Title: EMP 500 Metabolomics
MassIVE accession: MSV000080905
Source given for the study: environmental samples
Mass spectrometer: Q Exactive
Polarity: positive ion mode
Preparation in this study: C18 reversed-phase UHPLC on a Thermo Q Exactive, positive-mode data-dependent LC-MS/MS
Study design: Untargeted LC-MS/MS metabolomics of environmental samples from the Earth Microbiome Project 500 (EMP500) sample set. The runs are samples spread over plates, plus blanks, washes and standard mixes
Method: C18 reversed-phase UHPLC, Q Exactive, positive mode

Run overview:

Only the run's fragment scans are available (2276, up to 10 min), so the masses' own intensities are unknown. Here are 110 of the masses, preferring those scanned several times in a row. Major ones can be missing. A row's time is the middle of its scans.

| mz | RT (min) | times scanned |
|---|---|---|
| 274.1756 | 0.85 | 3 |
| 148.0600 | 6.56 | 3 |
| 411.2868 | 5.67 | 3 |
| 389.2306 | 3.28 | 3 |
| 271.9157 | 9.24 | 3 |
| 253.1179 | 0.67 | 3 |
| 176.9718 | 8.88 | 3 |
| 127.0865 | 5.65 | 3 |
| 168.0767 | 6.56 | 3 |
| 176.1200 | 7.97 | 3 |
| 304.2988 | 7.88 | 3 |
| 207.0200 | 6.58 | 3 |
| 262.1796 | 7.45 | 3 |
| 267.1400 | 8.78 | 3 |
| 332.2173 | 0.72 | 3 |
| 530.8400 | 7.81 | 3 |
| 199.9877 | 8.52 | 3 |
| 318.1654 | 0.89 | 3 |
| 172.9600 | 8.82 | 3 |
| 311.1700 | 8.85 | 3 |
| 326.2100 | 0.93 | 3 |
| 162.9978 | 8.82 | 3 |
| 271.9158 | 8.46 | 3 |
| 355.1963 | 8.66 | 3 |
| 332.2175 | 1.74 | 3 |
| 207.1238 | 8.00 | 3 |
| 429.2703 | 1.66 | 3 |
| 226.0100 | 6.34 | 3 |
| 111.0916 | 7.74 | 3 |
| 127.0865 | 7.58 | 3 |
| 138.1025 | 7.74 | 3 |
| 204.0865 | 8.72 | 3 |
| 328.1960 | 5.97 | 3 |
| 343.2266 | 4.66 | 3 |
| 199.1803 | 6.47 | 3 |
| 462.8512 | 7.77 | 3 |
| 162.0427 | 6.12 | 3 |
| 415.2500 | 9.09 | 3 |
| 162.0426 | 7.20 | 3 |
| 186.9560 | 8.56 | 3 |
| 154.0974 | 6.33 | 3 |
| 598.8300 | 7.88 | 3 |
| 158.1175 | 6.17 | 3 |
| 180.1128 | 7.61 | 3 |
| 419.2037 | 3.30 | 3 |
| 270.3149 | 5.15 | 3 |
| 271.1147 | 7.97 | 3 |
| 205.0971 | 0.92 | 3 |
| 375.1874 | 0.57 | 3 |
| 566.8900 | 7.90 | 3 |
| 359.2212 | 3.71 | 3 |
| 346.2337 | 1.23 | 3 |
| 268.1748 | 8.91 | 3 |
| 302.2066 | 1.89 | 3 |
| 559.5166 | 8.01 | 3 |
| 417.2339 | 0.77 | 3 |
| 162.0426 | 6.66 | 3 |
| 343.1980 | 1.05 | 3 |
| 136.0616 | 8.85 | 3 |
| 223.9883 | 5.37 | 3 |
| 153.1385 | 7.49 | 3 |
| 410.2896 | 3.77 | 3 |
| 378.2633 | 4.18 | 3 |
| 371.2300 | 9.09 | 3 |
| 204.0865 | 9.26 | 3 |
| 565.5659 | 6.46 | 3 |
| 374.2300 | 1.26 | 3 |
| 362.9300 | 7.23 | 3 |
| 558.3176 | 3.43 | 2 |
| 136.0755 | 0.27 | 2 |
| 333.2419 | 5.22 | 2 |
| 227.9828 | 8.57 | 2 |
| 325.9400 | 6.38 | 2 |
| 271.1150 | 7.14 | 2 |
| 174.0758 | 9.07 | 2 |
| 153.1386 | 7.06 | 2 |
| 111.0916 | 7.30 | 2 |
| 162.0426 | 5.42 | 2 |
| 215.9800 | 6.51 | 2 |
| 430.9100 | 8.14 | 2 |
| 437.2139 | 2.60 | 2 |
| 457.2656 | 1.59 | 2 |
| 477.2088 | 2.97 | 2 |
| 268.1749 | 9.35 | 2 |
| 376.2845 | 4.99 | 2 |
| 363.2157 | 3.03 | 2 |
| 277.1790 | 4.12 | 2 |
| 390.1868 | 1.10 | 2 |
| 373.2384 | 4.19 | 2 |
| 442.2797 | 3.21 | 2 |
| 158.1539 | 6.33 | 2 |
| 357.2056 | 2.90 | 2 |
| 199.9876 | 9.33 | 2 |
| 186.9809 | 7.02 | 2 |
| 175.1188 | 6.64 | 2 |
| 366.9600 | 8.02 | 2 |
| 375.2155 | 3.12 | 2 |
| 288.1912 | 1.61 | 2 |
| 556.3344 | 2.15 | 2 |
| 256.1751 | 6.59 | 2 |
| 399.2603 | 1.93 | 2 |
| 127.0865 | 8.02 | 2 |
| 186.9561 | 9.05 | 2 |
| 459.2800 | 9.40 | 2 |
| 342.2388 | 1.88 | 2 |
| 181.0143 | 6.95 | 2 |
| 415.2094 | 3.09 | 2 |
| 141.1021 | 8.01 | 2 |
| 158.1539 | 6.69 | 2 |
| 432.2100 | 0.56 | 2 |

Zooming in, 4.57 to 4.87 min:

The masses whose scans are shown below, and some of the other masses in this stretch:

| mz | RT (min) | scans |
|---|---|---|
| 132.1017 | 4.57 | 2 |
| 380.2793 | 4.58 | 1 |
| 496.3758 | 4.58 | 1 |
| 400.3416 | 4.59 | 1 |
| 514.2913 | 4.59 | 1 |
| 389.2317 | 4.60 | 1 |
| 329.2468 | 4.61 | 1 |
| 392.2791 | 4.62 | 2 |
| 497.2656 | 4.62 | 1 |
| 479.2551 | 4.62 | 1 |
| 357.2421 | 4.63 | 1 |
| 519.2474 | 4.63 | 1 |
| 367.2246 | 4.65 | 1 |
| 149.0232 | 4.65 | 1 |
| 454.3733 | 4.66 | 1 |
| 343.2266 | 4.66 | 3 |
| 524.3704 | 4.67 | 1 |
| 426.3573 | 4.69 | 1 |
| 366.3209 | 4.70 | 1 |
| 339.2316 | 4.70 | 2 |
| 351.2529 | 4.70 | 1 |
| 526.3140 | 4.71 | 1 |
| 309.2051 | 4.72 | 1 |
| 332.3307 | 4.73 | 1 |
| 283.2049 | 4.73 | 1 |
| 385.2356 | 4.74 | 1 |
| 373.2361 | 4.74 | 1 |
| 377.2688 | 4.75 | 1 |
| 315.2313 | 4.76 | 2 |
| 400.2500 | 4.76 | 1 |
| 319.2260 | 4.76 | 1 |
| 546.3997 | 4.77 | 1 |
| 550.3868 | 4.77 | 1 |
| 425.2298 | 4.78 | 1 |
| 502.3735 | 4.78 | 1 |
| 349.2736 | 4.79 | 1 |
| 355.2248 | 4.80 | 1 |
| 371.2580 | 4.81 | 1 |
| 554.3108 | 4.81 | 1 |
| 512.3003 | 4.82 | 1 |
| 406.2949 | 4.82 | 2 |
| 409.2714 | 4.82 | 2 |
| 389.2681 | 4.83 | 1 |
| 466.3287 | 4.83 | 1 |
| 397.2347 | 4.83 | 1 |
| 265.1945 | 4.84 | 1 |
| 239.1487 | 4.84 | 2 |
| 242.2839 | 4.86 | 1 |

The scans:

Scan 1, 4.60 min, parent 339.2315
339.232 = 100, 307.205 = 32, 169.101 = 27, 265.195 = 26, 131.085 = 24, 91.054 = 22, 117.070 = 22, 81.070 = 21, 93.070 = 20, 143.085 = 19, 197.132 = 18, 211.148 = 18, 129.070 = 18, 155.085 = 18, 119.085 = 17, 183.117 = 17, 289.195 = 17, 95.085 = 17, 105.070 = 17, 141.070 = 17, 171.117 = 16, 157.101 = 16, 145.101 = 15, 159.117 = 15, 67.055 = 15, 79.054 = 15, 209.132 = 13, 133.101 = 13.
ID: Ion formula C23H31O2+; adduct and structure open. Confidence 1.00.
Peak formulas, by exact mass:
  m/z 339.232 precursor
  m/z 307.205 C22H27O+ (loss of CH4O)
  m/z 289.195 C22H25+
  m/z 265.195 C20H25+ (loss of C3H6O2)
  m/z 211.148 C16H19+
  m/z 209.132 C16H17+
  m/z 197.132 C15H17+
  m/z 183.117 C14H15+
  m/z 171.117 C13H15+
  m/z 169.101 C13H13+
  m/z 159.117 C12H15+
  m/z 157.101 C12H13+
  m/z 155.085 C12H11+
  m/z 145.101 C11H13+
  m/z 143.085 C11H11+
  m/z 141.070 C11H9+
  m/z 133.101 C10H13+
  m/z 131.085 C10H11+
  m/z 129.070 C10H9+
  m/z 119.085 C9H11+
  m/z 117.070 C9H9+
  m/z 105.070 C8H9+
  m/z 95.085 C7H11+
  m/z 93.070 C7H9+
  m/z 91.054 C7H7+
  m/z 81.070 C6H9+
  m/z 79.054 C6H7+
  m/z 67.055 C5H7+

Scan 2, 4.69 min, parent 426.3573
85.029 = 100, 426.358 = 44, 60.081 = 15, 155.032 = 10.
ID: Ion formula C25H48NO4+; adduct and structure open. Confidence 1.00. Likely class: Fatty Acyls.
Peak formulas, by exact mass:
  m/z 426.358 precursor
  m/z 85.029 C4H5O2+
  m/z 60.081 C3H10N+

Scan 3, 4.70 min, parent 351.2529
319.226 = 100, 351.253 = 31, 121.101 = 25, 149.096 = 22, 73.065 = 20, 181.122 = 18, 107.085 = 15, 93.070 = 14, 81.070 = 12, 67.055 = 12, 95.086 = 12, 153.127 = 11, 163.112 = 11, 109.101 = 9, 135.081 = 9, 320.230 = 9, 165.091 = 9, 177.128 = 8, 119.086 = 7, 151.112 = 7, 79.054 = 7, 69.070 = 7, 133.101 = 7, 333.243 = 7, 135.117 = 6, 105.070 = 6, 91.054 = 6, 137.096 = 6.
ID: Ion formula C21H35O4+; adduct and structure open. Confidence 1.00.
Peak formulas, by exact mass:
  m/z 351.253 precursor
  m/z 333.243 C21H33O3+ (loss of H2O)
  m/z 319.226 C20H31O3+ (loss of CH4O)
  m/z 181.122 C11H17O2+
  m/z 177.128 C12H17O+
  m/z 165.091 C10H13O2+
  m/z 163.112 C11H15O+
  m/z 153.127 C10H17O+
  m/z 151.112 C10H15O+
  m/z 149.096 C10H13O+
  m/z 137.096 C9H13O+
  m/z 135.117 C10H15+
  m/z 135.081 C9H11O+
  m/z 133.101 C10H13+
  m/z 121.101 C9H13+
  m/z 119.086 C9H11+
  m/z 109.101 C8H13+
  m/z 107.085 C8H11+
  m/z 105.070 C8H9+
  m/z 95.086 C7H11+
  m/z 93.070 C7H9+
  m/z 91.054 C7H7+
  m/z 81.070 C6H9+
  m/z 79.054 C6H7+
  m/z 73.065 C4H9O+
  m/z 69.070 C5H9+
  m/z 67.055 C5H7+

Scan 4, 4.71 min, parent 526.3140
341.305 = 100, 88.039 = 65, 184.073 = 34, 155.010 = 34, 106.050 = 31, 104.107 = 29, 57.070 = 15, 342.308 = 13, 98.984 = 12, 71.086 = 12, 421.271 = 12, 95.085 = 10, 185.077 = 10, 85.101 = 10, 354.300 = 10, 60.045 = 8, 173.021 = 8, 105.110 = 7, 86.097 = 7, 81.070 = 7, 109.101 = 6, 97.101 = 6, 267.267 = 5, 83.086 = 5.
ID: A weak lead: LPS 18:0, C24H48NO9P, [M+H]+. Confidence 0.92.
Peak formulas, by exact mass:
  m/z 421.271 C21H42O6P+
  m/z 354.300 C21H40NO3+
  m/z 341.305 C21H41O3+
  m/z 267.267 C18H35O+
  m/z 184.073 C5H15NO4P+
  m/z 173.021 C3H10O6P+
  m/z 155.010 C3H8O5P+
  m/z 109.101 C8H13+
  m/z 106.050 C3H8NO3+
  m/z 104.107 C5H14NO+
  m/z 98.984 H4O4P+
  m/z 97.101 C7H13+
  m/z 95.085 C7H11+
  m/z 88.039 C3H6NO2+
  m/z 86.097 C5H12N+
  m/z 85.101 C6H13+
  m/z 83.086 C6H11+
  m/z 81.070 C6H9+
  m/z 71.086 C5H11+
  m/z 60.045 C2H6NO+
  m/z 57.070 C4H9+

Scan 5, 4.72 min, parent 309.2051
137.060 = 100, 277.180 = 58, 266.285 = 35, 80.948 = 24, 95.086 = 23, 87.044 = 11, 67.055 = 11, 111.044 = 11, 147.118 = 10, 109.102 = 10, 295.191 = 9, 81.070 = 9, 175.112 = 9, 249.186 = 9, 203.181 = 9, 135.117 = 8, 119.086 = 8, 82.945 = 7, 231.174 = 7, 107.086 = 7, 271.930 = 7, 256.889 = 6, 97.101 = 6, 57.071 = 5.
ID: Ion formula C18H29O4+; adduct and structure open. Confidence 0.94.
Peak formulas, by exact mass:
  m/z 295.191 C17H27O4+ (loss of CH2)
  m/z 277.180 C17H25O3+ (loss of CH4O)
  m/z 231.174 C16H23O+ (loss of C2H6O3)
  m/z 175.112 C12H15O+
  m/z 147.118 C11H15+
  m/z 137.060 C8H9O2+
  m/z 135.117 C10H15+
  m/z 119.086 C9H11+
  m/z 111.044 C6H7O2+
  m/z 109.102 C8H13+
  m/z 107.086 C8H11+
  m/z 97.101 C7H13+
  m/z 95.086 C7H11+
  m/z 87.044 C4H7O2+
  m/z 81.070 C6H9+
  m/z 67.055 C5H7+
  m/z 57.071 C4H9+
Possible structures for C18H28O4 [M+H]+ (probability):
  5-O-Methylembelin, CCCCCCCCCCCC1=C(O)C(=O)C=C(OC)C1=O 10%
  not listed 90%

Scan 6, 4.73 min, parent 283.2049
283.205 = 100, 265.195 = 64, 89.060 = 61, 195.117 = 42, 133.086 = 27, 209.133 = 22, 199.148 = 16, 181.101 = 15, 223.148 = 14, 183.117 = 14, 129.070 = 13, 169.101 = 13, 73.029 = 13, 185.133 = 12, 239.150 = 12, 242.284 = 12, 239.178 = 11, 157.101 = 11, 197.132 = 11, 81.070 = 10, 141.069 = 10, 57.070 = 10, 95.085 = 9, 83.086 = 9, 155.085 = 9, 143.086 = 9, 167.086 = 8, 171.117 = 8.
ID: Ion formula C20H27O+; adduct and structure open. Confidence 0.98.
Peak formulas, by exact mass:
  m/z 283.205 precursor
  m/z 265.195 C20H25+ (loss of H2O)
  m/z 239.178 C18H23+ (loss of C2H4O)
  m/z 223.148 C17H19+ (loss of C3H8O)
  m/z 209.133 C16H17+ (loss of C4H10O)
  m/z 199.148 C15H19+ (loss of C5H8O)
  m/z 197.132 C15H17+ (loss of C5H10O)
  m/z 195.117 C15H15+ (loss of C5H12O)
  m/z 185.133 C14H17+ (loss of C6H10O)
  m/z 183.117 C14H15+
  m/z 181.101 C14H13+
  m/z 171.117 C13H15+
  m/z 169.101 C13H13+
  m/z 167.086 C13H11+
  m/z 157.101 C12H13+
  m/z 155.085 C12H11+
  m/z 143.086 C11H11+
  m/z 141.069 C11H9+
  m/z 129.070 C10H9+
  m/z 95.085 C7H11+
  m/z 83.086 C6H11+
  m/z 81.070 C6H9+
  m/z 57.070 C4H9+

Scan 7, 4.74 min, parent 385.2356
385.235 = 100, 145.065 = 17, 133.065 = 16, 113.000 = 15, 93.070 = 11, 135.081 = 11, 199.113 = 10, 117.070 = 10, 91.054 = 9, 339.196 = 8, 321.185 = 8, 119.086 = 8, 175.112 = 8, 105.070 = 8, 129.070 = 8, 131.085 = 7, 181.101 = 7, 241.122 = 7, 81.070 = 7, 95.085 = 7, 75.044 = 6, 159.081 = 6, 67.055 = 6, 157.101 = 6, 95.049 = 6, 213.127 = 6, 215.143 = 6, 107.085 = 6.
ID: Ion formula probably C24H33O4+. A better scan would help confirm this. Confidence 0.63.
Peak formulas, by exact mass:
  m/z 385.235 precursor
  m/z 339.196 C22H27O3+ (loss of C2H6O)
  m/z 321.185 C22H25O2+
  m/z 241.122 C16H17O2+
  m/z 215.143 C15H19O+
  m/z 213.127 C15H17O+
  m/z 199.113 C14H15O+
  m/z 181.101 C14H13+
  m/z 175.112 C12H15O+
  m/z 159.081 C11H11O+
  m/z 157.101 C12H13+
  m/z 145.065 C10H9O+
  m/z 135.081 C9H11O+
  m/z 133.065 C9H9O+
  m/z 131.085 C10H11+
  m/z 129.070 C10H9+
  m/z 119.086 C9H11+
  m/z 117.070 C9H9+
  m/z 107.085 C8H11+
  m/z 105.070 C8H9+
  m/z 95.085 C7H11+
  m/z 95.049 C6H7O+
  m/z 93.070 C7H9+
  m/z 91.054 C7H7+
  m/z 81.070 C6H9+
  m/z 75.044 C3H7O2+
  m/z 67.055 C5H7+

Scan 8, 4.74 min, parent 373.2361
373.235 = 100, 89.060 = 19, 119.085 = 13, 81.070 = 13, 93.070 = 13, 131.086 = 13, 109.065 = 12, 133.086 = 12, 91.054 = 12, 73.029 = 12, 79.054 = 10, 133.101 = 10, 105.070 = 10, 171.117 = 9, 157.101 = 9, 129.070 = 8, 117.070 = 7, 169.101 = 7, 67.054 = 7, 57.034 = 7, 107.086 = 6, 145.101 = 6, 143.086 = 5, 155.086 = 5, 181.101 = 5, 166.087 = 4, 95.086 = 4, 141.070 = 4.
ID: Ion formula C23H33O4+; adduct and structure open. Confidence 1.00.
Peak formulas, by exact mass:
  m/z 373.235 precursor
  m/z 181.101 C14H13+
  m/z 171.117 C13H15+
  m/z 169.101 C13H13+
  m/z 157.101 C12H13+
  m/z 155.086 C12H11+
  m/z 145.101 C11H13+
  m/z 143.086 C11H11+
  m/z 141.070 C11H9+
  m/z 133.101 C10H13+
  m/z 131.086 C10H11+
  m/z 129.070 C10H9+
  m/z 119.085 C9H11+
  m/z 117.070 C9H9+
  m/z 109.065 C7H9O+
  m/z 107.086 C8H11+
  m/z 105.070 C8H9+
  m/z 95.086 C7H11+
  m/z 93.070 C7H9+
  m/z 91.054 C7H7+
  m/z 81.070 C6H9+
  m/z 79.054 C6H7+
  m/z 73.029 C3H5O2+
  m/z 67.054 C5H7+
  m/z 57.034 C3H5O+
Possible structures for C23H32O4 [M+H]+ (probability):
  Prorenoate, CC12CCC(=O)C=C1C1CC1C1C2CCC2(C)C1CCC2(O)CCC(=O)O 28%
  not listed 72%

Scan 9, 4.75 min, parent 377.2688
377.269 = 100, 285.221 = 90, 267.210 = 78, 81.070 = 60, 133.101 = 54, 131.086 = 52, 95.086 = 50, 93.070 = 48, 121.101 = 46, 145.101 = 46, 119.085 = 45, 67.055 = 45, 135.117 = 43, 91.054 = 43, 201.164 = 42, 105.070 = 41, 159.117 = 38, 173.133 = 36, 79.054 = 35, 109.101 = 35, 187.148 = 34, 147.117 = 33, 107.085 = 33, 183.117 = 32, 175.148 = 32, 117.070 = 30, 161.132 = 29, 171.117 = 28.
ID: Ion formula C23H37O4+; adduct and structure open. Confidence 1.00.
Peak formulas, by exact mass:
  m/z 377.269 precursor
  m/z 285.221 C20H29O+ (loss of C3H8O3)
  m/z 267.210 C20H27+
  m/z 201.164 C15H21+
  m/z 187.148 C14H19+
  m/z 183.117 C14H15+
  m/z 175.148 C13H19+
  m/z 173.133 C13H17+
  m/z 171.117 C13H15+
  m/z 161.132 C12H17+
  m/z 159.117 C12H15+
  m/z 147.117 C11H15+
  m/z 145.101 C11H13+
  m/z 135.117 C10H15+
  m/z 133.101 C10H13+
  m/z 131.086 C10H11+
  m/z 121.101 C9H13+
  m/z 119.085 C9H11+
  m/z 117.070 C9H9+
  m/z 109.101 C8H13+
  m/z 107.085 C8H11+
  m/z 105.070 C8H9+
  m/z 95.086 C7H11+
  m/z 93.070 C7H9+
  m/z 91.054 C7H7+
  m/z 81.070 C6H9+
  m/z 79.054 C6H7+
  m/z 67.055 C5H7+

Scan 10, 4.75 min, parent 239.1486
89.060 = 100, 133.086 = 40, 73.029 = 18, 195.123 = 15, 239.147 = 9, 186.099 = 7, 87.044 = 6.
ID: Ion formula C10H23O6+; adduct and structure open. Confidence 1.00. Likely class: Organooxygen compounds.
Peak formulas, by exact mass:
  m/z 239.147 precursor
  m/z 195.123 C8H19O5+ (loss of C2H4O)
  m/z 133.086 C6H13O3+
  m/z 89.060 C4H9O2+
  m/z 87.044 C4H7O2+
  m/z 73.029 C3H5O2+

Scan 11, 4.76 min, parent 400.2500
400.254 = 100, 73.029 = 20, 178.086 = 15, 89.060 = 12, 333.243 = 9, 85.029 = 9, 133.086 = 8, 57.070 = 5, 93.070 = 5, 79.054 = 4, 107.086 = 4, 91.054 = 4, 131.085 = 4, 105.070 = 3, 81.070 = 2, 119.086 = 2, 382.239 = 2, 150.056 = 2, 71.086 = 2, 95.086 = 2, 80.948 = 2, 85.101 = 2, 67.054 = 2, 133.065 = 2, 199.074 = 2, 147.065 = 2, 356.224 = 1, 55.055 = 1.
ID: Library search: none. No formula scored well. Small ions: 133.086 C6H13O3+, 131.085 C10H11+, 119.086 C9H11+, 107.086 C8H11+, 105.070 C8H9+, 95.086 C7H11+, 93.070 C7H9+, 91.054 C7H7+, 89.060 C4H9O2+, 85.101 C6H13+, 85.029 C4H5O2+, 81.070 C6H9+, 79.054 C6H7+, 73.029 C3H5O2+, 71.086 C5H11+, 67.054 C5H7+, 57.070 C4H9+, 55.055 C4H7+. Commonly read as 133.086 (polyethylene glycol unit), 91.054 (benzyl or tropylium), 89.060 (polyethylene glycol unit), though other structures fit.

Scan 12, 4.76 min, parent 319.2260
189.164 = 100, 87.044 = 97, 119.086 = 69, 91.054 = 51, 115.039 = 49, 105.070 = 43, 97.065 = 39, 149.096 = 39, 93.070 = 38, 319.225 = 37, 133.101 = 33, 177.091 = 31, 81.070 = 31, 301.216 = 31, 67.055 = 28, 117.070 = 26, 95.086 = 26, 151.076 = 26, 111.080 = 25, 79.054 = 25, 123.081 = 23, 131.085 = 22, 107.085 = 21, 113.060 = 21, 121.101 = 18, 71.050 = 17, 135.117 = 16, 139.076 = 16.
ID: Ion formula C20H31O3+; adduct and structure open. Confidence 0.99.
Peak formulas, by exact mass:
  m/z 319.225 precursor
  m/z 301.216 C20H29O2+ (loss of H2O)
  m/z 189.164 C14H21+
  m/z 177.091 C11H13O2+
  m/z 151.076 C9H11O2+
  m/z 149.096 C10H13O+
  m/z 139.076 C8H11O2+
  m/z 135.117 C10H15+
  m/z 133.101 C10H13+
  m/z 131.085 C10H11+
  m/z 123.081 C8H11O+
  m/z 121.101 C9H13+
  m/z 119.086 C9H11+
  m/z 117.070 C9H9+
  m/z 115.039 C5H7O3+
  m/z 113.060 C6H9O2+
  m/z 111.080 C7H11O+
  m/z 107.085 C8H11+
  m/z 105.070 C8H9+
  m/z 97.065 C6H9O+
  m/z 95.086 C7H11+
  m/z 93.070 C7H9+
  m/z 91.054 C7H7+
  m/z 87.044 C4H7O2+
  m/z 81.070 C6H9+
  m/z 79.054 C6H7+
  m/z 71.050 C4H7O+
  m/z 67.055 C5H7+

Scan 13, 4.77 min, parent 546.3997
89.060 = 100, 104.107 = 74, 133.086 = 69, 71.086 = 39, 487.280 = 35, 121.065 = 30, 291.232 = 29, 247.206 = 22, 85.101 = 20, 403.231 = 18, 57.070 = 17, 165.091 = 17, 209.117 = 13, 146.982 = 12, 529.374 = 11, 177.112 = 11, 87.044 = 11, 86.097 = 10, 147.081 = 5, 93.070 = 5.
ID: Ion formula C29H56NO8+; adduct and structure open. Confidence 1.00. Likely class: Phenol ethers.
Peak formulas, by exact mass:
  m/z 529.374 C29H53O8+ (loss of NH3)
  m/z 403.231 C20H35O8+
  m/z 291.232 C19H31O2+
  m/z 247.206 C17H27O+
  m/z 209.117 C12H17O3+
  m/z 165.091 C10H13O2+
  m/z 147.081 C10H11O+
  m/z 121.065 C8H9O+
  m/z 93.070 C7H9+
  m/z 87.044 C4H7O2+
  m/z 85.101 C6H13+
  m/z 71.086 C5H11+
  m/z 57.070 C4H9+

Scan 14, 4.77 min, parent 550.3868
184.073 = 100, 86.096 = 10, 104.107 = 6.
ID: Lipid: LPC 20:1 (C28H56NO7P, [M+H]+). Double-bond position and branching are not determined.
Peak formulas, by exact mass:
  m/z 184.073 C5H15NO4P+
  m/z 104.107 C5H14NO+
  m/z 86.096 C5H12N+

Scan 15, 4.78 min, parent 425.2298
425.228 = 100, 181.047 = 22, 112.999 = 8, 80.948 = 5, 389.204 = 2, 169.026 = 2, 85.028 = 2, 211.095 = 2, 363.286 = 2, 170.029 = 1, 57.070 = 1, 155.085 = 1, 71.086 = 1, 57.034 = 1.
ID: Ion formula probably C24H34NaO5+. Confidence 0.59.
Peak formulas, by exact mass:
  m/z 425.228 precursor
  m/z 181.047 C7H10NaO4+
  m/z 169.026 C9H6NaO2+
  m/z 155.085 C12H11+
  m/z 85.028 C4H5O2+
  m/z 71.086 C5H11+
  m/z 57.070 C4H9+
  m/z 57.034 C3H5O+

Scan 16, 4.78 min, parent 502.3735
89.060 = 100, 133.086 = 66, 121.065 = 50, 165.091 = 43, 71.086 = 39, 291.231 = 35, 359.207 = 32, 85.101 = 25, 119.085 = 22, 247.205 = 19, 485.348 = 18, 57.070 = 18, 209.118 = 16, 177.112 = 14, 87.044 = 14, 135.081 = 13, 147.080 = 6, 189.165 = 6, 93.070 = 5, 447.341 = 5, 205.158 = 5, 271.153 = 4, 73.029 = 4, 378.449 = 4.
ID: Ion formula C27H52NO7+; adduct and structure open. Confidence 1.00. Likely class: Benzene and substituted derivatives.
Peak formulas, by exact mass:
  m/z 485.348 C27H49O7+ (loss of NH3)
  m/z 359.207 C18H31O7+
  m/z 271.153 C14H23O5+
  m/z 247.205 C17H27O+
  m/z 209.118 C12H17O3+
  m/z 205.158 C14H21O+
  m/z 165.091 C10H13O2+
  m/z 147.080 C10H11O+
  m/z 135.081 C9H11O+
  m/z 121.065 C8H9O+
  m/z 119.085 C9H11+
  m/z 93.070 C7H9+
  m/z 87.044 C4H7O2+
  m/z 85.101 C6H13+
  m/z 73.029 C3H5O2+
  m/z 71.086 C5H11+
  m/z 57.070 C4H9+

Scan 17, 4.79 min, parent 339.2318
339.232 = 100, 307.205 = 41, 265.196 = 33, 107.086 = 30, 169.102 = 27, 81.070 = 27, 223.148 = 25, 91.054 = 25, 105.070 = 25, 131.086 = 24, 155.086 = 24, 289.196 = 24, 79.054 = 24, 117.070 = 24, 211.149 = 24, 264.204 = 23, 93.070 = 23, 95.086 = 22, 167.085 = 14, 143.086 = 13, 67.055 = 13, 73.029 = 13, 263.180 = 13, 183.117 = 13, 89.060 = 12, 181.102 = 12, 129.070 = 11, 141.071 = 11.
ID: Ion formula C23H31O2+; adduct and structure open. Confidence 1.00.
Peak formulas, by exact mass:
  m/z 339.232 precursor
  m/z 307.205 C22H27O+ (loss of CH4O)
  m/z 289.196 C22H25+
  m/z 265.196 C20H25+ (loss of C3H6O2)
  m/z 263.180 C20H23+ (loss of C3H8O2)
  m/z 223.148 C17H19+
  m/z 211.149 C16H19+
  m/z 183.117 C14H15+
  m/z 181.102 C14H13+
  m/z 169.102 C13H13+
  m/z 167.085 C13H11+
  m/z 155.086 C12H11+
  m/z 143.086 C11H11+
  m/z 141.071 C11H9+
  m/z 131.086 C10H11+
  m/z 129.070 C10H9+
  m/z 117.070 C9H9+
  m/z 107.086 C8H11+
  m/z 105.070 C8H9+
  m/z 95.086 C7H11+
  m/z 93.070 C7H9+
  m/z 91.054 C7H7+
  m/z 81.070 C6H9+
  m/z 79.054 C6H7+
  m/z 73.029 C3H5O2+
  m/z 67.055 C5H7+

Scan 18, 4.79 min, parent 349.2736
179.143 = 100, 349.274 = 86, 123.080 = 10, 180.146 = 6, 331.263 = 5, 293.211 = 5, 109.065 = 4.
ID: Ion formula C22H37O3+; adduct and structure open. Confidence 1.00.
Peak formulas, by exact mass:
  m/z 349.274 precursor
  m/z 331.263 C22H35O2+ (loss of H2O)
  m/z 293.211 C18H29O3+ (loss of C4H8)
  m/z 179.143 C12H19O+
  m/z 123.080 C8H11O+
  m/z 109.065 C7H9O+

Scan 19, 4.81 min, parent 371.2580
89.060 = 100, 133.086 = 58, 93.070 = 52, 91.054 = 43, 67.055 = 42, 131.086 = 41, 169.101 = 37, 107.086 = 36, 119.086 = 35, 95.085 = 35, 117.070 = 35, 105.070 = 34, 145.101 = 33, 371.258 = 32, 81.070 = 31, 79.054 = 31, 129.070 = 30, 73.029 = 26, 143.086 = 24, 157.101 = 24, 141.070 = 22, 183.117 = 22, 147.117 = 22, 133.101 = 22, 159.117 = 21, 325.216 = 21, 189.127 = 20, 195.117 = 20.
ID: Ion formula probably C24H35O3+. Confidence 0.79.
Peak formulas, by exact mass:
  m/z 371.258 precursor
  m/z 325.216 C22H29O2+ (loss of C2H6O)
  m/z 195.117 C15H15+
  m/z 189.127 C13H17O+
  m/z 183.117 C14H15+
  m/z 169.101 C13H13+
  m/z 159.117 C12H15+
  m/z 157.101 C12H13+
  m/z 147.117 C11H15+
  m/z 145.101 C11H13+
  m/z 143.086 C11H11+
  m/z 141.070 C11H9+
  m/z 133.101 C10H13+
  m/z 131.086 C10H11+
  m/z 129.070 C10H9+
  m/z 119.086 C9H11+
  m/z 117.070 C9H9+
  m/z 107.086 C8H11+
  m/z 105.070 C8H9+
  m/z 95.085 C7H11+
  m/z 93.070 C7H9+
  m/z 91.054 C7H7+
  m/z 81.070 C6H9+
  m/z 79.054 C6H7+
  m/z 73.029 C3H5O2+
  m/z 67.055 C5H7+

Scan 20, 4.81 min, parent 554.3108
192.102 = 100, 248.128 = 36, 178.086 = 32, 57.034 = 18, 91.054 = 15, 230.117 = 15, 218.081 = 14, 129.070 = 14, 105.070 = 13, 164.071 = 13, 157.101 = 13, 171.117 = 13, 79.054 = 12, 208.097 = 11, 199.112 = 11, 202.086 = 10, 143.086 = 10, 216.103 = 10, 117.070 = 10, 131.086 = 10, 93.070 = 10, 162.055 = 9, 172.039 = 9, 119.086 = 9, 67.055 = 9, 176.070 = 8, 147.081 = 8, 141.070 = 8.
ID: Ion formula probably C32H44NO7+. Confidence 0.60.
Peak formulas, by exact mass:
  m/z 248.128 C14H18NO3+
  m/z 230.117 C14H16NO2+
  m/z 218.081 C12H12NO3+
  m/z 208.097 C11H14NO3+
  m/z 202.086 C12H12NO2+
  m/z 199.112 C14H15O+
  m/z 192.102 C11H14NO2+
  m/z 178.086 C10H12NO2+
  m/z 176.070 C10H10NO2+
  m/z 172.039 C10H6NO2+
  m/z 171.117 C13H15+
  m/z 164.071 C9H10NO2+
  m/z 162.055 C9H8NO2+
  m/z 157.101 C12H13+
  m/z 147.081 C10H11O+
  m/z 143.086 C11H11+
  m/z 141.070 C11H9+
  m/z 131.086 C10H11+
  m/z 129.070 C10H9+
  m/z 119.086 C9H11+
  m/z 117.070 C9H9+
  m/z 105.070 C8H9+
  m/z 93.070 C7H9+
  m/z 91.054 C7H7+
  m/z 79.054 C6H7+
  m/z 67.055 C5H7+
  m/z 57.034 C3H5O+

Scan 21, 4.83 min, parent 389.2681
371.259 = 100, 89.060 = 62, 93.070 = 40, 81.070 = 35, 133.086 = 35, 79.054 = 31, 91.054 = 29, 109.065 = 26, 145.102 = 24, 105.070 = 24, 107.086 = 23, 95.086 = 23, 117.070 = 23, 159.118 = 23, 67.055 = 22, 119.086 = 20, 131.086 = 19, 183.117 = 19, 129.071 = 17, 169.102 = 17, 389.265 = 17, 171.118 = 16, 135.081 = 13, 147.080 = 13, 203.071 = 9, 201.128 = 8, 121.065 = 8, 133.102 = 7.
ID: Ion formula C24H37O4+; adduct and structure open. Confidence 0.99.
Peak formulas, by exact mass:
  m/z 389.265 precursor
  m/z 371.259 C24H35O3+ (loss of H2O)
  m/z 203.071 C12H11O3+
  m/z 201.128 C14H17O+
  m/z 183.117 C14H15+
  m/z 171.118 C13H15+
  m/z 169.102 C13H13+
  m/z 159.118 C12H15+
  m/z 147.080 C10H11O+
  m/z 145.102 C11H13+
  m/z 135.081 C9H11O+
  m/z 133.102 C10H13+
  m/z 131.086 C10H11+
  m/z 129.071 C10H9+
  m/z 121.065 C8H9O+
  m/z 119.086 C9H11+
  m/z 117.070 C9H9+
  m/z 109.065 C7H9O+
  m/z 107.086 C8H11+
  m/z 105.070 C8H9+
  m/z 95.086 C7H11+
  m/z 93.070 C7H9+
  m/z 91.054 C7H7+
  m/z 81.070 C6H9+
  m/z 79.054 C6H7+
  m/z 67.055 C5H7+

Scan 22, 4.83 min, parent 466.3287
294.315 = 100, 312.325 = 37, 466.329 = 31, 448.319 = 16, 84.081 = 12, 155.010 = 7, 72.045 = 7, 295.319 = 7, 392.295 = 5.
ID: Likely formula C23H48NO6P ([M+H]+, ion C23H49NO6P+). Confidence 0.94. Likely class: Glycerophospholipids.
Peak formulas, by exact mass:
  m/z 466.329 precursor
  m/z 448.319 C23H47NO5P+ (loss of H2O)
  m/z 312.325 C20H42NO+
  m/z 294.315 C20H40N+
  m/z 155.010 C3H8O5P+
  m/z 84.081 C5H10N+
  m/z 72.045 C3H6NO+

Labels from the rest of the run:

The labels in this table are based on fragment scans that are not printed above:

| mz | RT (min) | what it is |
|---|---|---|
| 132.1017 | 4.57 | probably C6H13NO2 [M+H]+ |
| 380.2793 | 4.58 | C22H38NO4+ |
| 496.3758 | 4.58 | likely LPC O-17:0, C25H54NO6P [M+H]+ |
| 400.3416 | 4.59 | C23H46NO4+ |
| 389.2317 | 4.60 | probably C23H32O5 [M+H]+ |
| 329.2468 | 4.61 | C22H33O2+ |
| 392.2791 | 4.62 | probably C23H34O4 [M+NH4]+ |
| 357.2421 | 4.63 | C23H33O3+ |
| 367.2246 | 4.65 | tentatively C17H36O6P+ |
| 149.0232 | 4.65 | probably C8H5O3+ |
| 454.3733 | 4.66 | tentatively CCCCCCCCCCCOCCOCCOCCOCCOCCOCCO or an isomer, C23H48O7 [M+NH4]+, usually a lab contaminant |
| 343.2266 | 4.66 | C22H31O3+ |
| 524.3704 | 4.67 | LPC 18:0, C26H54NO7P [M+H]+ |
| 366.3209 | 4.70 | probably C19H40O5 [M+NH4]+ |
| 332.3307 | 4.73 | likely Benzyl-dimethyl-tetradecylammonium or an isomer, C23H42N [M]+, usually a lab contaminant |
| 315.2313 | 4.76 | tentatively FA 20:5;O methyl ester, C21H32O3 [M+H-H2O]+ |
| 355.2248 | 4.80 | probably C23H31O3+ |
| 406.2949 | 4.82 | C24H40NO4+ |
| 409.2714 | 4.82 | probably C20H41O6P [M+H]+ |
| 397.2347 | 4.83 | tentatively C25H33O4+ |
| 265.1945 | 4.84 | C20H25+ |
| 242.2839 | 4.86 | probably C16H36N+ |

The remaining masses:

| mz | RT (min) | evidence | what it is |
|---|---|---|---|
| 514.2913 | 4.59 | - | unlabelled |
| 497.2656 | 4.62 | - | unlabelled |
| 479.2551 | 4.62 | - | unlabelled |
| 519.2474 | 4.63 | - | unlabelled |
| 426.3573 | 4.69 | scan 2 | C25H48NO4+ |
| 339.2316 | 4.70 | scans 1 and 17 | C23H31O2+ |
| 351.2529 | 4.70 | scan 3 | C21H35O4+ |
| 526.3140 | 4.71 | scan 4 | tentatively LPS 18:0, C24H48NO9P [M+H]+ |
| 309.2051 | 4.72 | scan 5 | C18H29O4+ |
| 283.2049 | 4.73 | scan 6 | C20H27O+ |
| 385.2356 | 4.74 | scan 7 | tentatively C24H33O4+ |
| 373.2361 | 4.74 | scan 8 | C23H33O4+ |
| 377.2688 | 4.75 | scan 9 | C23H37O4+ |
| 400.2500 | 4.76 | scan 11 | unlabelled |
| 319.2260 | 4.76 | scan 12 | C20H31O3+ |
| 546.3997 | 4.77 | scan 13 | C29H56NO8+ |
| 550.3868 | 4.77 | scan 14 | LPC 20:1, C28H56NO7P [M+H]+ |
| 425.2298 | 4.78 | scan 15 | tentatively C24H34NaO5+ |
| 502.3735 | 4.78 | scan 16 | C27H52NO7+ |
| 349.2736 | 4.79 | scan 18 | C22H37O3+ |
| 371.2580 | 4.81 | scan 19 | tentatively C24H35O3+ |
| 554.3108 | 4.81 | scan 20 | tentatively C32H44NO7+ |
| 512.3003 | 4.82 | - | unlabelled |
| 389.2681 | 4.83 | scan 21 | C24H37O4+ |
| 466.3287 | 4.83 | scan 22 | probably C23H48NO6P [M+H]+ |
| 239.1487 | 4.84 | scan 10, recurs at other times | C10H23O6+ (perhaps background, or a peak's tail) |